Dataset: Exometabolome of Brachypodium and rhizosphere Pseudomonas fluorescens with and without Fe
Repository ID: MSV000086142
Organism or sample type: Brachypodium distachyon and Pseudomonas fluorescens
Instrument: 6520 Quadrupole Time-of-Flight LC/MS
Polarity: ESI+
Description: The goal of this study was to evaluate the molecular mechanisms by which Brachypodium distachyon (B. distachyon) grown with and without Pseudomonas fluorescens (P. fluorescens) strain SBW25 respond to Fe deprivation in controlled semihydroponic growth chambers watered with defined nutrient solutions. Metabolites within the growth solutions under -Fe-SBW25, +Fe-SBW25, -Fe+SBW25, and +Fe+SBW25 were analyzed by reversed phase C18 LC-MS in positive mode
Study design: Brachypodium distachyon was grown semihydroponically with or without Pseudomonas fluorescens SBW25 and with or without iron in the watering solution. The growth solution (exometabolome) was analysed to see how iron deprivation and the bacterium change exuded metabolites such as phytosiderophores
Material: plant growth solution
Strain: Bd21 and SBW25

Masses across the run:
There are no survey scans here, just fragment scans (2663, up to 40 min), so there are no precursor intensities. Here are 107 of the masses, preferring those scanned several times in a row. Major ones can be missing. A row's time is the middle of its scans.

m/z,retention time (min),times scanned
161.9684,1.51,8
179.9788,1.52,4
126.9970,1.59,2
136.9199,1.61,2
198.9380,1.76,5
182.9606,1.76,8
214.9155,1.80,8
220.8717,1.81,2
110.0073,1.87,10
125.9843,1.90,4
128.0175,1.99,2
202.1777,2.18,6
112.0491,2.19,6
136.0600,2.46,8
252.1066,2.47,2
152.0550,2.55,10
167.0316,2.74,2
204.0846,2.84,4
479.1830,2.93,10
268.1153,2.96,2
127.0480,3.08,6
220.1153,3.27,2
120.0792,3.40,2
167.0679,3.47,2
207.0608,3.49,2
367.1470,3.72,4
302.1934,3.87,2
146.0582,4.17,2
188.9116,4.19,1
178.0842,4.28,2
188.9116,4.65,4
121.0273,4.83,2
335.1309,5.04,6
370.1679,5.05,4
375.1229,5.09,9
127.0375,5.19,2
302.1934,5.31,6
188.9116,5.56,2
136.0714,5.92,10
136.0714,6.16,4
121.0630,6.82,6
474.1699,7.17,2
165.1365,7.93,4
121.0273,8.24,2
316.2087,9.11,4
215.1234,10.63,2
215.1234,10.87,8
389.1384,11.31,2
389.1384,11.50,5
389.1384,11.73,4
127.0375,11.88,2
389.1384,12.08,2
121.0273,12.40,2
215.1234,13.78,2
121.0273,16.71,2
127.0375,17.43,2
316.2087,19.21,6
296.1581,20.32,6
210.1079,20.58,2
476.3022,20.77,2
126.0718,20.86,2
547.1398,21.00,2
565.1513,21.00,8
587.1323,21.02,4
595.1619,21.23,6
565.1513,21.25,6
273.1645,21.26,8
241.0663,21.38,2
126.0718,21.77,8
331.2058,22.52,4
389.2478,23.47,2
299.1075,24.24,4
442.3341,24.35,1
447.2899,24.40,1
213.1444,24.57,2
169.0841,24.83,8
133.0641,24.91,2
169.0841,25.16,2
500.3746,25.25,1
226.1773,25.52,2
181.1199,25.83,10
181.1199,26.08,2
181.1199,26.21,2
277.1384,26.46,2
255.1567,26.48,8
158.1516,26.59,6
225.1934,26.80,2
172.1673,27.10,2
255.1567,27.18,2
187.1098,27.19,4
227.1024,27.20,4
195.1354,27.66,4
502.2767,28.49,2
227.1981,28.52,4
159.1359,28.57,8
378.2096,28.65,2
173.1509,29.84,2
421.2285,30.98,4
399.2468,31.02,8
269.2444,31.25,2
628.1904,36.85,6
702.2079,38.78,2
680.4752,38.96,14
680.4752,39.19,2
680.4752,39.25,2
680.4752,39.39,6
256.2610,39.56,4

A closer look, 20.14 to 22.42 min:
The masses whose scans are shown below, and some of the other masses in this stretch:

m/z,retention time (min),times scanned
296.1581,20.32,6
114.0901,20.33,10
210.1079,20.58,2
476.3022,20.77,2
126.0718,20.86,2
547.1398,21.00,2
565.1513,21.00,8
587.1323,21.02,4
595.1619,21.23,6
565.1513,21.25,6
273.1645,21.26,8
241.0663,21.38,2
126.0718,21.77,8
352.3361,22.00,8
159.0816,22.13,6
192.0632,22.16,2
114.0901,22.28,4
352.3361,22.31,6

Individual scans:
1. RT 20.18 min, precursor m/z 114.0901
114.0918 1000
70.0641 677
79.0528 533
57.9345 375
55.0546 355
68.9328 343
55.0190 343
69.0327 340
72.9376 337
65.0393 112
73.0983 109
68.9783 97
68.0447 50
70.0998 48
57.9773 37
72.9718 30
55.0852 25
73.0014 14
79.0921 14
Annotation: Likely formula C6H11NO ([M+H]+, ion C6H12NO+). Confidence 0.92.
Candidates for C6H11NO [M+H]+, with the chance of each: 37% Caprolactam, OC1=NCCCCC1; 4% 2,4,5-trimethyl-2,5-dihydro-1,3-oxazole, CC1=NC(C)OC1C; 4% 1-azaspiro[3.3]heptan-6-ol, OC1CC2(CCN2)C1; 55% not listed
Assigned peaks: 55.0546 C4H7+ (C2H5NO lost); 69.0327 C4H5O+ (C2H7N lost); 70.0641 C4H8N+ (C2H4O lost); 79.0528 C6H7+ (H2O + NH3 lost)

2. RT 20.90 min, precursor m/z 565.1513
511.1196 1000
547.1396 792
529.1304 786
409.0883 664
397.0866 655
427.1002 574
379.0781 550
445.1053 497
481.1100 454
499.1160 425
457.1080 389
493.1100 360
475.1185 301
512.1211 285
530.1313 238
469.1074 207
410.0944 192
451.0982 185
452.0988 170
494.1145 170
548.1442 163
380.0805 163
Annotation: [M+H]+ of C26H28O14. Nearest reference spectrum Isoschaftoside, O=c1cc(-c2ccc(O)cc2)oc2c(C3OC(CO)C(O)C(O)C3O)c(O)c(C3OCC(O)C(O)C3O)c(O)c12; the fit is partial, so an isomer is as likely. Could also be Schaftoside (O=c1cc(-c2ccc(O)cc2)oc2c(C3OCC(O)C(O)C3O)c(O)c(C3OC(CO)C(O)C(O)C3O)c(O)c12). (Phenylpropanoids and polyketides > Flavonoids).
Assigned peaks: 397.0866 C21H17O8+; 427.1002 C22H19O9+; 451.0982 C24H19O9+; 457.1080 C23H21O10+; 469.1074 C24H21O10+; 481.1100 C25H21O10+; 493.1100 C26H21O10+; 511.1196 C26H23O11+ (3 H2O lost); 529.1304 C26H25O12+ (2 H2O lost); 547.1396 C26H27O13+ (H2O lost)

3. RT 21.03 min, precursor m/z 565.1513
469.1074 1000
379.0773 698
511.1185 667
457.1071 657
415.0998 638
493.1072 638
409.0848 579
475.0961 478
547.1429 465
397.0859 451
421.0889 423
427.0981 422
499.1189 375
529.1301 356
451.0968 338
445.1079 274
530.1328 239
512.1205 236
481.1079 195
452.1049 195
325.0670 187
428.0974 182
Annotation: Likely formula C26H28O14 ([M+H]+, ion C26H29O14+). Confidence 0.94. Likely class: Flavonoids.
Candidates for C26H28O14 [M+H]+, with the chance of each: 12% Schaftoside, O=c1cc(-c2ccc(O)cc2)oc2c(C3OCC(O)C(O)C3O)c(O)c(C3OC(CO)C(O)C(O)C3O)c(O)c12; 10% Isoschaftoside, O=c1cc(-c2ccc(O)cc2)oc2c(C3OC(CO)C(O)C(O)C3O)c(O)c(C3OCC(O)C(O)C3O)c(O)c12; 78% not listed
Assigned peaks: 325.0670 C18H13O6+; 397.0859 C21H17O8+; 415.0998 C21H19O9+; 421.0889 C23H17O8+; 427.0981 C22H19O9+; 445.1079 C22H21O10+; 451.0968 C24H19O9+; 452.1049 C24H20O9+•; 457.1071 C23H21O10+; 469.1074 C24H21O10+; 475.0961 C26H19O9+; 481.1079 C25H21O10+; 493.1072 C26H21O10+; 499.1189 C25H23O11+; 511.1185 C26H23O11+ (3 H2O lost); 529.1301 C26H25O12+ (2 H2O lost); 547.1429 C26H27O13+ (H2O lost)

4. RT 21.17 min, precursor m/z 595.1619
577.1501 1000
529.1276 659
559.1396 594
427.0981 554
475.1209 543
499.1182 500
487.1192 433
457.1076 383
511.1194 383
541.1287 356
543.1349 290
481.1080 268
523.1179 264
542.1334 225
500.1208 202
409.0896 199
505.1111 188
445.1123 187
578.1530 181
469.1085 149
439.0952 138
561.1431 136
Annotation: The ion is C27H31O15+. Confidence 1.00.
Assigned peaks: 427.0981 C22H19O9+; 445.1123 C15H25O15+; 457.1076 C23H21O10+; 469.1085 C24H21O10+; 475.1209 C23H23O11+; 481.1080 C25H21O10+; 487.1192 C24H23O11+; 499.1182 C25H23O11+; 505.1111 C27H21O10+; 511.1194 C26H23O11+; 523.1179 C27H23O11+; 529.1276 C26H25O12+; 541.1287 C27H25O12+ (3 H2O lost); 559.1396 C27H27O13+ (2 H2O lost); 577.1501 C27H29O14+ (H2O lost)

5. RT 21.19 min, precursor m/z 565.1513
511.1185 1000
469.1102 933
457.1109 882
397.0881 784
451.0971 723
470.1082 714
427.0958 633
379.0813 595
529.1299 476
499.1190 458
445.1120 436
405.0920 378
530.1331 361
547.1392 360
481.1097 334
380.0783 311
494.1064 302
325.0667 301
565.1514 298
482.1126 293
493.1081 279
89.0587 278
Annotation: [M+H]+ of C26H28O14: Isoschaftoside, O=c1cc(-c2ccc(O)cc2)oc2c(C3OC(CO)C(O)C(O)C3O)c(O)c(C3OCC(O)C(O)C3O)c(O)c12, or an isomer much like it. Confidence 0.96.
Assigned peaks: 89.0587 C4H9O2+; 325.0667 C18H13O6+; 397.0881 C21H17O8+; 405.0920 C23H17O7+; 445.1120 C22H21O10+; 451.0971 C24H19O9+; 457.1109 C23H21O10+; 469.1102 C24H21O10+; 481.1097 C25H21O10+; 493.1081 C26H21O10+; 499.1190 C25H23O11+; 511.1185 C26H23O11+ (3 H2O lost); 529.1299 C26H25O12+ (2 H2O lost); 547.1392 C26H27O13+ (H2O lost); 565.1514 precursor

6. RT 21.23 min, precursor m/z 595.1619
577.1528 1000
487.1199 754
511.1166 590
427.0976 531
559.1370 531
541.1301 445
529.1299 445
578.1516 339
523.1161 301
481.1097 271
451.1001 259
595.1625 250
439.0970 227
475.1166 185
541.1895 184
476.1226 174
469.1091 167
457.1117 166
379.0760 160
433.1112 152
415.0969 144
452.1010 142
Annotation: The ion is C27H31O15+. Confidence 1.00.
Assigned peaks: 415.0969 C21H19O9+; 427.0976 C22H19O9+; 433.1112 C21H21O10+; 451.1001 C24H19O9+; 457.1117 C23H21O10+; 469.1091 C24H21O10+; 475.1166 C23H23O11+; 481.1097 C25H21O10+; 487.1199 C24H23O11+; 511.1166 C26H23O11+; 523.1161 C27H23O11+; 529.1299 C26H25O12+; 541.1301 C27H25O12+ (3 H2O lost); 559.1370 C27H27O13+ (2 H2O lost); 577.1528 C27H29O14+ (H2O lost); 595.1625 precursor

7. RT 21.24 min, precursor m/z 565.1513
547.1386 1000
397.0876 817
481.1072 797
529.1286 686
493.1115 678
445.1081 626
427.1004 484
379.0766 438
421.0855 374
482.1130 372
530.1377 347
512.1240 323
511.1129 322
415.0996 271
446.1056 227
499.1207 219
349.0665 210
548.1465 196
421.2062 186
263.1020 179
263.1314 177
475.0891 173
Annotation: [M+H]+ of C26H28O14: Schaftoside, O=c1cc(-c2ccc(O)cc2)oc2c(C3OCC(O)C(O)C3O)c(O)c(C3OC(CO)C(O)C(O)C3O)c(O)c12, or an isomer much like it. Confidence 0.93.
Candidates for C26H28O14 [M+H]+, with the chance of each: 45% Schaftoside, O=c1cc(-c2ccc(O)cc2)oc2c(C3OCC(O)C(O)C3O)c(O)c(C3OC(CO)C(O)C(O)C3O)c(O)c12; 24% Isoschaftoside, O=c1cc(-c2ccc(O)cc2)oc2c(C3OC(CO)C(O)C(O)C3O)c(O)c(C3OCC(O)C(O)C3O)c(O)c12; 8% Apigenin 6-C-glucoside 8-C-arabinoside, O=c1cc(-c2ccc(O)cc2)oc2c(C3OC(CO)C(O)C3O)c(O)c(C3OC(CO)C(O)C(O)C3O)c(O)c12; 6% O=c1c(C2OCC(O)C(O)C2O)c(-c2ccc(O)cc2)oc2cc(O)c(C3OC(CO)C(O)C(O)C3O)c(O)c12; 4% O=c1c(C2OCC(O)C(O)C2O)c(-c2ccc(O)cc2)oc2c(C3OC(CO)C(O)C(O)C3O)c(O)cc(O)c12; 13% not listed
Assigned peaks: 397.0876 C21H17O8+; 415.0996 C21H19O9+; 421.0855 C23H17O8+; 427.1004 C22H19O9+; 445.1081 C22H21O10+; 481.1072 C25H21O10+; 493.1115 C26H21O10+; 499.1207 C25H23O11+; 512.1240 C26H24O11+•; 529.1286 C26H25O12+ (2 H2O lost); 530.1377 C26H26O12+•; 547.1386 C26H27O13+ (H2O lost); 548.1465 C26H28O13+•

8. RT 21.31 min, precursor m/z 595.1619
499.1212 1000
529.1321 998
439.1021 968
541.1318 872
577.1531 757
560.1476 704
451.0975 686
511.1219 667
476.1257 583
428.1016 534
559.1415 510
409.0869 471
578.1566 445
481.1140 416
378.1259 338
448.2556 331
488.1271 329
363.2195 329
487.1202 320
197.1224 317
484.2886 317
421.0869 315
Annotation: The ion is C27H31O15+. Confidence 0.99.
Assigned peaks: 378.1259 C19H22O8+•; 439.1021 C16H23O14+; 451.0975 C24H19O9+; 476.1257 C23H24O11+•; 481.1140 C18H25O15+; 487.1202 C24H23O11+; 488.1271 C24H24O11+•; 499.1212 C25H23O11+; 511.1219 C26H23O11+; 529.1321 C26H25O12+; 541.1318 C27H25O12+ (3 H2O lost); 559.1415 C27H27O13+ (2 H2O lost); 560.1476 C27H28O13+•; 577.1531 C27H29O14+ (H2O lost); 578.1566 C27H30O14+•

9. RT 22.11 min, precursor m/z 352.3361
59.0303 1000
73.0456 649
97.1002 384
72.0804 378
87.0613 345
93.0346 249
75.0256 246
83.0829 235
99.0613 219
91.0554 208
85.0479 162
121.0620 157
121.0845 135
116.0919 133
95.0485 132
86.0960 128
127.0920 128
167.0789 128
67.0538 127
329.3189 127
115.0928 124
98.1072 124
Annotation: Fragments with one fitting formula: 121.0845 C5H13O3+, 97.1002 C7H13+, 86.0960 C5H12N+, 72.0804 C4H10N+, 67.0538 C5H7+. Formula: undetermined. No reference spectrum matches.

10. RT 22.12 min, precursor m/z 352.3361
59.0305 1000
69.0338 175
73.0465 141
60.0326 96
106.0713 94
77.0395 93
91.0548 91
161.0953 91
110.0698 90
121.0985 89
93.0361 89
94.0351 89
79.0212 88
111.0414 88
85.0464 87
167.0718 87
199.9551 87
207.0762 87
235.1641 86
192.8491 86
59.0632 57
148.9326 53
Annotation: Fragments with one fitting formula: 110.0698 C5H8N3+, 69.0338 C4H5O+. Formula: undetermined. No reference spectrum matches.

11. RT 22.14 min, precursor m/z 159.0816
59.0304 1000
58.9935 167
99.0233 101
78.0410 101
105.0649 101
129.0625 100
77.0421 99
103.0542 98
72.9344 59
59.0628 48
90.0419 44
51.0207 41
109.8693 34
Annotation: Fragments with one fitting formula: 103.0542 C8H7+. Formula: undetermined. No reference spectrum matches.

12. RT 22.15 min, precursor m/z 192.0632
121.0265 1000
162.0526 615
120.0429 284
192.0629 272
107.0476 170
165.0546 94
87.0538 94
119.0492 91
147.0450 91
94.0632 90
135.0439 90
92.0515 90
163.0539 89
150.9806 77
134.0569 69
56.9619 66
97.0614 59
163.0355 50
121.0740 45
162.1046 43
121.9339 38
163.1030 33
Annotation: Ion formula probably C10H10NO3+. Confidence 0.59.
Assigned peaks: 107.0476 C7H7O+ (C3H3NO2 lost); 119.0492 C8H7O+ (C2H3NO2 lost); 120.0429 C7H6NO+ (C3H4O2 lost); 121.0265 C7H5O2+ (C3H5NO lost); 135.0439 C8H7O2+ (C2H3NO lost); 162.0526 C9H8NO2+ (CH2O lost); 192.0629 precursor

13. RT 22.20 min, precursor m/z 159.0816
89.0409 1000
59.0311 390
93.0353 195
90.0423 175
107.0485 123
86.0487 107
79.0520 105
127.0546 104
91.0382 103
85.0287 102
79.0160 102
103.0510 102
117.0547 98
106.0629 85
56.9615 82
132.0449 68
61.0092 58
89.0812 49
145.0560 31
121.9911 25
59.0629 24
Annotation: Mass differences fit CH4O to 127.0546. Formula: undetermined. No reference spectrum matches.

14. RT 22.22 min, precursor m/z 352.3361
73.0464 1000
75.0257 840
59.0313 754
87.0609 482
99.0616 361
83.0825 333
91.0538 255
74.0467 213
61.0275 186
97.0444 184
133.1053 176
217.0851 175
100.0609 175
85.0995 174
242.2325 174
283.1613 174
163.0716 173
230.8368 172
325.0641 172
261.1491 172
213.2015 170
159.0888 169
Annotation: Fragments with one fitting formula: 91.0538 C7H7+, 85.0995 C6H13+, 61.0275 C2H5O2+. Possible markers: 91.0538 (benzyl or tropylium). Formula: undetermined. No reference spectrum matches.

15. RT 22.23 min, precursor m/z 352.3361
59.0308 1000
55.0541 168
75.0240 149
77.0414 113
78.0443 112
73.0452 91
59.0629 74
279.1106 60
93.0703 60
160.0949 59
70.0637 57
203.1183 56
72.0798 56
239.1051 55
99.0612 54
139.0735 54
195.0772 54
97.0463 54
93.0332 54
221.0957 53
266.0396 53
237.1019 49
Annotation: Fragments with one fitting formula: 93.0332 C6H5O+, 72.0798 C4H10N+, 70.0637 C4H8N+, 55.0541 C4H7+. Formula: undetermined. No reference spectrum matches.

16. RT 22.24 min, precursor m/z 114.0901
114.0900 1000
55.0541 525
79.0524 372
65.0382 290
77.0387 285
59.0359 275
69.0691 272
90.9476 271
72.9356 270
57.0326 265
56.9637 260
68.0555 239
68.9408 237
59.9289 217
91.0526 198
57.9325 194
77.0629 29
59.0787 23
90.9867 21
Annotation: Ion formula probably C6H12NO+.

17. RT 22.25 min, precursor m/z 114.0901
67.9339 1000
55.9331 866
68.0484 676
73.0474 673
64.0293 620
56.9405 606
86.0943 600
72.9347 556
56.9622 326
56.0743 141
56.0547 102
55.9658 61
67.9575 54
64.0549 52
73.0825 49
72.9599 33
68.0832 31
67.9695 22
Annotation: Likely formula C6H11NO ([M+H]+, ion C6H12NO+). Some main peaks are unassigned, so the spectrum may be mixed.

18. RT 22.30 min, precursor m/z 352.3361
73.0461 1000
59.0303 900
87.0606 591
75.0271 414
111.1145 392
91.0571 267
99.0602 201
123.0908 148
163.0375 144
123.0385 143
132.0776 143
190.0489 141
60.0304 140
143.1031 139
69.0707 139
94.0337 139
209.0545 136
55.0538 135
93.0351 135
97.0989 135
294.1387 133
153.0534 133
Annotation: Fragments with one fitting formula: 123.0908 C7H11N2+, 55.0538 C4H7+. Formula: undetermined. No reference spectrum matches.

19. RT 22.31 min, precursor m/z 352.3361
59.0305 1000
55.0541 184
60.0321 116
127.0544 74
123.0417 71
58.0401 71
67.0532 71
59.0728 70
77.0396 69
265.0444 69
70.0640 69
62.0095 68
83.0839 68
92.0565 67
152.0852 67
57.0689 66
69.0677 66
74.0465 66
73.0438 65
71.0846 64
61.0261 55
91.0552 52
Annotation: Fragments with one fitting formula: 83.0839 C6H11+, 71.0846 C5H11+, 70.0640 C4H8N+, 67.0532 C5H7+, 57.0689 C4H9+, 55.0541 C4H7+. Formula: undetermined. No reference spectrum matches.

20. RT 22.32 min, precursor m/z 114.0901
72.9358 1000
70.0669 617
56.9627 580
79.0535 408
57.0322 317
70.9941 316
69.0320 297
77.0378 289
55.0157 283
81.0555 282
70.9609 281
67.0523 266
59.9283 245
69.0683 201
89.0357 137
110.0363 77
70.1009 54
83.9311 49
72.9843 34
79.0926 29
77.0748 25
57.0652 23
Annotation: Ion formula probably C6H12NO+. Some main peaks are unassigned, so the spectrum may be mixed.

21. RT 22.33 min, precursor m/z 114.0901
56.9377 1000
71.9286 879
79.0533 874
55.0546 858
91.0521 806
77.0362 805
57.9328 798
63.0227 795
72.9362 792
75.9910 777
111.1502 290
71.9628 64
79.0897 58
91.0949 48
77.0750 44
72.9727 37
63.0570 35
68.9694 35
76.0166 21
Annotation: Ion formula probably C6H12NO+. Some main peaks are unassigned, so the spectrum may be mixed.

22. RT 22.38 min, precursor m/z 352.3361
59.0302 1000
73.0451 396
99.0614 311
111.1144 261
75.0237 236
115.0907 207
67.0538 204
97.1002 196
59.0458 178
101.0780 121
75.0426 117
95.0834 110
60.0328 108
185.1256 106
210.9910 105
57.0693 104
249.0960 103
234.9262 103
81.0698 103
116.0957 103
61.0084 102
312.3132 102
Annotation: Fragments with one fitting formula: 97.1002 C7H13+, 81.0698 C6H9+, 75.0426 C3H7O2+, 67.0538 C5H7+, 57.0693 C4H9+. Formula: undetermined. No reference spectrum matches.

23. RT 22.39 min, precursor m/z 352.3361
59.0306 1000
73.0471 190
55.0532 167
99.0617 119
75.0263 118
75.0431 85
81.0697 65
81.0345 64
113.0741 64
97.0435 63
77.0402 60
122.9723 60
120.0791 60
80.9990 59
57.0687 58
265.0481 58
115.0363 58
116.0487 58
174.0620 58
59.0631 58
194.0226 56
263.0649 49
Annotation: Fragments with one fitting formula: 120.0791 C8H10N+, 116.0487 C8H6N+, 81.0697 C6H9+, 75.0431 C3H7O2+, 57.0687 C4H9+, 55.0532 C4H7+. Formula: undetermined. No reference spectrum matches.

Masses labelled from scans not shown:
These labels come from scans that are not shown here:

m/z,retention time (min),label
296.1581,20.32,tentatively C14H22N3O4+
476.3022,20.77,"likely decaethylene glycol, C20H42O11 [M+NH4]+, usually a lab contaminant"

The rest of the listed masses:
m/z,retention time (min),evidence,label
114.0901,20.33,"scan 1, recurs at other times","probably C6H11NO [M+H]+ (perhaps background, or a peak's tail)"
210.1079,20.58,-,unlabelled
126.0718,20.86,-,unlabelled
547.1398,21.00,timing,probably [M+H-H2O]+ of the molecule that gives 565.1513 (tentatively Isoschaftoside or an isomer)
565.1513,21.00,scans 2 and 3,"tentatively Isoschaftoside or an isomer, C26H28O14 [M+H]+"
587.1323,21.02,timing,probably [M+Na]+ of the molecule that gives 565.1513 (tentatively Isoschaftoside or an isomer)
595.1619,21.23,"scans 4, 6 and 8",C27H31O15+
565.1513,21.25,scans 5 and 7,"Isoschaftoside or an isomer, C26H28O14 [M+H]+"
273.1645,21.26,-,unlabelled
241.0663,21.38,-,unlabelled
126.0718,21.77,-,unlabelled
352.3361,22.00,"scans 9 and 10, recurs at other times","unlabelled (perhaps background, or a peak's tail)"
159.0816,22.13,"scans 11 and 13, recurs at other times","unlabelled (perhaps background, or a peak's tail)"
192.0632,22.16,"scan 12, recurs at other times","tentatively C10H10NO3+ (perhaps background, or a peak's tail)"
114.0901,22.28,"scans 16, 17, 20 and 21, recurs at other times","probably C6H11NO [M+H]+ (the spectrum may be mixed) (perhaps background, or a peak's tail)"
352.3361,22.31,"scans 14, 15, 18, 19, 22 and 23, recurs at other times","unlabelled (perhaps background, or a peak's tail)"

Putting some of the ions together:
- At 21.00 min, 3 masses probably come from one molecule, tentatively Isoschaftoside or an isomer (C26H28O14): 565.1513 [M+H]+, 587.1323 [M+Na]+ and 547.1398 [M+H-H2O]+.